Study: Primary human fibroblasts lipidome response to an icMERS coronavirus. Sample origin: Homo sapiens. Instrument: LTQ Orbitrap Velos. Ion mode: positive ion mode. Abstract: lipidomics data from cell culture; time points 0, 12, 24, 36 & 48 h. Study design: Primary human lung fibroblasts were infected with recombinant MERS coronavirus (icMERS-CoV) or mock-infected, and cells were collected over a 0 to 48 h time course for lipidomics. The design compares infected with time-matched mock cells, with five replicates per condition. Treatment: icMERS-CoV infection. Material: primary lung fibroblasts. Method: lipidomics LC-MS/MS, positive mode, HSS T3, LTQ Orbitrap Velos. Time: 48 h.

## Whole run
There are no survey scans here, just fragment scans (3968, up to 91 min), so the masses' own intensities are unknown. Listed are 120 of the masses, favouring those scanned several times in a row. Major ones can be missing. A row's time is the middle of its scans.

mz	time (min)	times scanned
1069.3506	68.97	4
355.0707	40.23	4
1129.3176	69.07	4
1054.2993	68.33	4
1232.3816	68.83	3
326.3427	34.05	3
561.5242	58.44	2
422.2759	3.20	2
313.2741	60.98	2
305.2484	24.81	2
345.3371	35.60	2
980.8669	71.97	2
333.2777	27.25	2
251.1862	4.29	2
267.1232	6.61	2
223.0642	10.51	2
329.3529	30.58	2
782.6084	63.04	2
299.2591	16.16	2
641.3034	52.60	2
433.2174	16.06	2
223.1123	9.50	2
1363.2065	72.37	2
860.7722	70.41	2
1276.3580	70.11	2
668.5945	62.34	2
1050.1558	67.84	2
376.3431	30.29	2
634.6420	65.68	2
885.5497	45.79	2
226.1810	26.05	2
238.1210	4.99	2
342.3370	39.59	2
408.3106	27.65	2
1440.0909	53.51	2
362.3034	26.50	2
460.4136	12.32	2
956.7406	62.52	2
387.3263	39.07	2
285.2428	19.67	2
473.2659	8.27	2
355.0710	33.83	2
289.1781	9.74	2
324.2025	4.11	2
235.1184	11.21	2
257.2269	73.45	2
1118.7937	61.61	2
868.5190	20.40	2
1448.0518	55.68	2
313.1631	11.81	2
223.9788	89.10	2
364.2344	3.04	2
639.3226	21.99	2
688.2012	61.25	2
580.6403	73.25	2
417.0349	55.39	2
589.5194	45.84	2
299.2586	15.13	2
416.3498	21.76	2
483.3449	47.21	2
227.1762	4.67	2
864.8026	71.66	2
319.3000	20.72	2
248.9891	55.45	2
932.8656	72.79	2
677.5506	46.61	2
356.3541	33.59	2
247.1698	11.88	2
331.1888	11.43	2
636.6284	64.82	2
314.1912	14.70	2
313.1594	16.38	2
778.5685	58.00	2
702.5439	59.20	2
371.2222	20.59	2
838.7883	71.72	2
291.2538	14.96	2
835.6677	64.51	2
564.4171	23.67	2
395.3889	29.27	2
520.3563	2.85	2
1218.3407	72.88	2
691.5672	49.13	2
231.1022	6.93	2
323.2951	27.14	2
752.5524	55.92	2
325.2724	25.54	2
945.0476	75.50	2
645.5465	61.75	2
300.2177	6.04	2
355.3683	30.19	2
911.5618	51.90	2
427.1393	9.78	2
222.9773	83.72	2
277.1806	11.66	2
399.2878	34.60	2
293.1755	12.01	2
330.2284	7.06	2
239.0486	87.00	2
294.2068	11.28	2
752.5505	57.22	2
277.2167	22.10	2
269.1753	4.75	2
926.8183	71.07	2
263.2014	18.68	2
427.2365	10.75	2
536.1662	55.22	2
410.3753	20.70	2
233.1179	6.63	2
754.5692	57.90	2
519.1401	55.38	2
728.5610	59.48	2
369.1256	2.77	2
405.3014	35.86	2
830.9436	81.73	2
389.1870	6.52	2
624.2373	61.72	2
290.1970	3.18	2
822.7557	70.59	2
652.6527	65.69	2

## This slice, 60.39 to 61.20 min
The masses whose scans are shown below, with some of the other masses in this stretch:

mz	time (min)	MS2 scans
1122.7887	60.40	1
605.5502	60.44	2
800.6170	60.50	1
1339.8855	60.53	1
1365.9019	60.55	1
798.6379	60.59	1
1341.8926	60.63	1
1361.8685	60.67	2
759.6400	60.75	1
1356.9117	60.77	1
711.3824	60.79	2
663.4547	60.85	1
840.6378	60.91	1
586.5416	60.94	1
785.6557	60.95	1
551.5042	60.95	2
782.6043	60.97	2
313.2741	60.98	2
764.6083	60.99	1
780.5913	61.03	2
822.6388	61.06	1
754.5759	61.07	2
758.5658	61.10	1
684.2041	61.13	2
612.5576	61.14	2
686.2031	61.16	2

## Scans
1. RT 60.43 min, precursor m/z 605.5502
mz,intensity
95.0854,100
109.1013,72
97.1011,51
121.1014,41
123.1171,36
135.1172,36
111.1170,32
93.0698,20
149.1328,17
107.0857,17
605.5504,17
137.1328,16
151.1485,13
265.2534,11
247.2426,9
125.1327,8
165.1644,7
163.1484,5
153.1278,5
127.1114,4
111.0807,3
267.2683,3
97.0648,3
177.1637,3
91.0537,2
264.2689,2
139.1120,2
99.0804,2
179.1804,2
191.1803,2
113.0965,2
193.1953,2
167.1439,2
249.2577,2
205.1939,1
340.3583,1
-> C39H73O4+; most likely C39H74O5 as [M+H-H2O]+. No structure assigned. (p = 0.95). Likely class: Glycerolipids.
Peak formulas, by exact mass:
  93.0698 C7H9+
  95.0854 C7H11+
  97.1011 C7H13+
  107.0857 C8H11+
  109.1013 C8H13+
  111.1170 C8H15+
  121.1014 C9H13+
  123.1171 C9H15+
  125.1327 C9H17+
  135.1172 C10H15+
  137.1328 C10H17+
  149.1328 C11H17+
  151.1485 C11H19+
  153.1278 C10H17O+
  163.1484 C12H19+
  165.1644 C12H21+
  247.2426 C18H31+
  265.2534 C18H33O+
  605.5504 C39H73O4+ (precursor)

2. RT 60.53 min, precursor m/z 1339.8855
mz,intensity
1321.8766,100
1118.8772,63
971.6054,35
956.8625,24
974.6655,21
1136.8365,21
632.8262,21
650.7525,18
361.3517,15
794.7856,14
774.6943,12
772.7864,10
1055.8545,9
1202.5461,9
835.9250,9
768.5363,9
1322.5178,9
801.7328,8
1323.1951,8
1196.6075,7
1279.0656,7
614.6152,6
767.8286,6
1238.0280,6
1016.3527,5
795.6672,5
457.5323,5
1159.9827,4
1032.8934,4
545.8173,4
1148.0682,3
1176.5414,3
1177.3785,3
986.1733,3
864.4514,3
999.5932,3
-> Tentative composition C68H127N2O23+. (p = 0.58).
Structure candidates for C68H126N2O23 [M+H]+, most likely first:
  Gb4Cer d18:1/24:0, CCCCCCCCCCCCCC=CC(O)C(COC1OC(CO)C(OC2OC(CO)C(OC3OC(CO)C(O)C(OC4OC(CO)C(O)C(O)C4NC(C)=O)C3O)C(O)C2O)C(O)C1O)NC(=O)CCCCCCCCCCCCCCCCCCCCCCC: 0.33
  iGb4Cer d18:1/24:0, CCCCCCCCCCCCCC=CC(O)C(COC1OC(CO)C(OC2OC(CO)C(O)C(OC3OC(CO)C(O)C(OC4OC(CO)C(O)C(O)C4NC(C)=O)C3O)C2O)C(O)C1O)NC(=O)CCCCCCCCCCCCCCCCCCCCCCC: 0.04
  GA1 d18:1/24:0, CCCCCCCCCCCCCC=CC(O)C(COC1OC(CO)C(OC2OC(CO)C(OC3OC(CO)C(O)C(OC4OC(CO)C(O)C(O)C4O)C3NC(C)=O)C(O)C2O)C(O)C1O)NC(=O)CCCCCCCCCCCCCCCCCCCCCCC: 0.04
  not listed: 0.59
Peak formulas, by exact mass:
  974.6655 C48H96NO18+
  1118.8772 C66H120NO12+
  1136.8365 C61H118NO17+
  1321.8766 C68H125N2O22+ loss of H2O

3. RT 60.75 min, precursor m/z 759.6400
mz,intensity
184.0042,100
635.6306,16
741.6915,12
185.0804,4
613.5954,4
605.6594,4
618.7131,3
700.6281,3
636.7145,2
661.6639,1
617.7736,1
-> Tentative composition C43H88N2O6P+.

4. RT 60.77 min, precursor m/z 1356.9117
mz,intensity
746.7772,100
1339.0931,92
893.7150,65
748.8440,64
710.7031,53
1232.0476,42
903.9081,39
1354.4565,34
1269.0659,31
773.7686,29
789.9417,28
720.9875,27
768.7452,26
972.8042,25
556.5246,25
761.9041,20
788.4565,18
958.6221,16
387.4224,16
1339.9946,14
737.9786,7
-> Tentative composition C68H130N3O23+. This ion alone may not settle the call. Much of the strong signal is not assigned to this ion.

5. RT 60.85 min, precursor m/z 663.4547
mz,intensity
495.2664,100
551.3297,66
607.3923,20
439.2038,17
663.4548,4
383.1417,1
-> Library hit: Tris(2,4-di-tert-butylphenyl)phosphate; C42H63O4P; [M+H]+; CC(C)(C)c1ccc(OP(=O)(Oc2ccc(C(C)(C)C)cc2C(C)(C)C)Oc2ccc(C(C)(C)C)cc2C(C)(C)C)c(C(C)(C)C)c1.
Peak formulas, by exact mass:
  383.1417 C22H24O4P+
  439.2038 C26H32O4P+
  495.2664 C30H40O4P+
  551.3297 C34H48O4P+
  607.3923 C38H56O4P+ loss of C4H8
  663.4548 C42H64O4P+ (precursor)

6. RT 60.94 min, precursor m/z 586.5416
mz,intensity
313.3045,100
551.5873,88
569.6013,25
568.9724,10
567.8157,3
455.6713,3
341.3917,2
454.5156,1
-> Composition C35H72NO5+; not identified further. Much of the strong signal is not assigned to this ion.

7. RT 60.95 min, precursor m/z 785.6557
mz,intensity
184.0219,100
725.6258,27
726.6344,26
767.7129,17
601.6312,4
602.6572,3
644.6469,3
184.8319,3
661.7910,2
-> Tentative composition C45H90N2O6P+. This scan alone may not settle the call. Much of the strong signal is not assigned to this ion.

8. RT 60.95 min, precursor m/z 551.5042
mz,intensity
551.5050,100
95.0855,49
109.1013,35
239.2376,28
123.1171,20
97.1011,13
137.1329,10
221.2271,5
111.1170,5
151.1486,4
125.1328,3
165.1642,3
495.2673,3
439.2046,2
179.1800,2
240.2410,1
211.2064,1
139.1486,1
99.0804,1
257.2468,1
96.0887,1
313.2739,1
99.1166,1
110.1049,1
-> Composition C35H67O4+; not identified further. (p = 1.00). Likely class: Glycerolipids.
Peak formulas, by exact mass:
  95.0855 C7H11+
  97.1011 C7H13+
  109.1013 C8H13+
  111.1170 C8H15+
  123.1171 C9H15+
  125.1328 C9H17+
  137.1329 C10H17+
  151.1486 C11H19+
  165.1642 C12H21+
  221.2271 C16H29+
  239.2376 C16H31O+
  551.5050 C35H67O4+ (precursor)

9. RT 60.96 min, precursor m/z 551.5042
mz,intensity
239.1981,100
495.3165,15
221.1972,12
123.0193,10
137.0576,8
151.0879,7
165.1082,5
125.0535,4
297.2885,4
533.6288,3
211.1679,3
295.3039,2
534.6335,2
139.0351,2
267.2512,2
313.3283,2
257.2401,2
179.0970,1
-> Tentative composition C35H67O4+. This scan alone may not settle the call. Much of the strong signal is not assigned to this ion.

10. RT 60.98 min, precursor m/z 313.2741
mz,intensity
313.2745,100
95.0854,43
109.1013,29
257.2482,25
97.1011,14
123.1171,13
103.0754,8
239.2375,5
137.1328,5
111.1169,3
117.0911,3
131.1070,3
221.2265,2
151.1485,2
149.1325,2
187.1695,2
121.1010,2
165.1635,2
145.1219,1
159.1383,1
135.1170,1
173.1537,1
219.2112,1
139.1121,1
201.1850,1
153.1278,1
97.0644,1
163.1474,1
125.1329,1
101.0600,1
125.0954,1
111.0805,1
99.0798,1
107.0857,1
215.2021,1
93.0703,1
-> Composition C19H37O3+; not identified further. (p = 1.00). Likely class: Glycerolipids.
Peak formulas, by exact mass:
  95.0854 C7H11+
  97.1011 C7H13+
  103.0754 C5H11O2+
  109.1013 C8H13+
  111.1169 C8H15+
  117.0911 C6H13O2+
  123.1171 C9H15+
  131.1070 C7H15O2+
  137.1328 C10H17+
  149.1325 C11H17+
  151.1485 C11H19+
  187.1695 C11H23O2+
  221.2265 C16H29+ loss of C3H8O3
  239.2375 C16H31O+ loss of C3H6O2
  257.2482 C16H33O2+ loss of C3H4O
  313.2745 C19H37O3+ (precursor)

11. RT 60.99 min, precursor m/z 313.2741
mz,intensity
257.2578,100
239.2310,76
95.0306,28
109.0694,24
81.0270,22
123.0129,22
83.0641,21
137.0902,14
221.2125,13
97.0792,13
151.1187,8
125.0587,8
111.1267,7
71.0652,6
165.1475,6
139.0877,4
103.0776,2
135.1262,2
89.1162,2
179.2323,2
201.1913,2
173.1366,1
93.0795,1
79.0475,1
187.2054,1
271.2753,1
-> Composition C19H37O3+; not identified further. This scan alone may not settle the call. Much of the strong signal is not assigned to this ion.

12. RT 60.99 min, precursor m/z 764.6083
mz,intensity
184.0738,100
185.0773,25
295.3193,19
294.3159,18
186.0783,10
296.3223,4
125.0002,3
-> A weak lead: PC 34:0, C42H84NO8P, [M+H]+. The selected precursor is its M+2 isotope peak. (p = 0.51)

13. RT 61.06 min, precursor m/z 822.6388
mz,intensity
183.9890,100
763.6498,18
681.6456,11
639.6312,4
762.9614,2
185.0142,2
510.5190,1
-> Tentative composition C48H89NO7P+.

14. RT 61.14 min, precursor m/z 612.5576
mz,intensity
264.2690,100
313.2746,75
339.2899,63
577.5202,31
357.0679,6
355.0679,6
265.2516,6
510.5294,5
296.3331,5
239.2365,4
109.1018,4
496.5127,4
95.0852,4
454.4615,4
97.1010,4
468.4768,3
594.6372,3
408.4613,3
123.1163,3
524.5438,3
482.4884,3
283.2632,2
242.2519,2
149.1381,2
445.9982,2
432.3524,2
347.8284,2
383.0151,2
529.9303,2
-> Composition C37H74NO5+; not identified further. (p = 1.00).
Peak formulas, by exact mass:
  109.1018 C8H13+
  239.2365 C16H31O+
  264.2690 C18H34N+
  296.3331 C20H42N+
  313.2746 C19H37O3+
  339.2899 C21H39O3+
  577.5202 C37H69O4+ loss of H2O + NH3

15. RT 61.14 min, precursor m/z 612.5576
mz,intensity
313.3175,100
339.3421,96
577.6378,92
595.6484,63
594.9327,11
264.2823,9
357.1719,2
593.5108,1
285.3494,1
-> Composition C37H74NO5+; not identified further. This scan alone may not settle the call. Much of the strong signal is not assigned to this ion.

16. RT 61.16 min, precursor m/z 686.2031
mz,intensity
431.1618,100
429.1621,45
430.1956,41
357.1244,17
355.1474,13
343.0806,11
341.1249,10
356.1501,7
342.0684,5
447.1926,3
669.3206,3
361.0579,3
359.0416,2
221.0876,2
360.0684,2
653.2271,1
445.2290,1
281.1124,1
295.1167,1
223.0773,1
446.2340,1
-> Likely siloxane background ion. This scan alone may not settle the call. (p = 0.93)

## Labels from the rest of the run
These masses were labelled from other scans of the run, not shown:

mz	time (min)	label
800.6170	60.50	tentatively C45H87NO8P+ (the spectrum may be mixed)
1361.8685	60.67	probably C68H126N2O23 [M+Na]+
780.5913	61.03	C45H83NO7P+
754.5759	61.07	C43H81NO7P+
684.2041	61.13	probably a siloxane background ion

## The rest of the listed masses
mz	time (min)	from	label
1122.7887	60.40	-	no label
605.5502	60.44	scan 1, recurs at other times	probably C39H74O5 [M+H-H2O]+ (perhaps background, or a peak's tail)
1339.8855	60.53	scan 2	tentatively C68H127N2O23+
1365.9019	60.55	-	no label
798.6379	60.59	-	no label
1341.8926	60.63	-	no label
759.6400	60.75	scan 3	tentatively C43H88N2O6P+
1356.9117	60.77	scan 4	tentatively C68H130N3O23+ (the spectrum may be mixed)
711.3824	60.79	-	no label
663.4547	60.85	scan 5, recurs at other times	putatively Tris(2,4-di-tert-butylphenyl)phosphate, C42H63O4P [M+H]+, usually a lab contaminant (perhaps background, or a peak's tail)
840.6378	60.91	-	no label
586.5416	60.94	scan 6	probably C35H72NO5+ (the spectrum may be mixed)
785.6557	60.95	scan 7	tentatively C45H90N2O6P+ (the spectrum may be mixed)
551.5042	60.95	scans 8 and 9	C35H67O4+
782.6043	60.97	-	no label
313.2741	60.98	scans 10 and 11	C19H37O3+
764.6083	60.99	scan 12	perhaps an isotope peak of C42H85NO8P+
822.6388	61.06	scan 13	tentatively C48H89NO7P+
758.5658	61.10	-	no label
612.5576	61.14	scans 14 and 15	C37H74NO5+
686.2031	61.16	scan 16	probably a siloxane background ion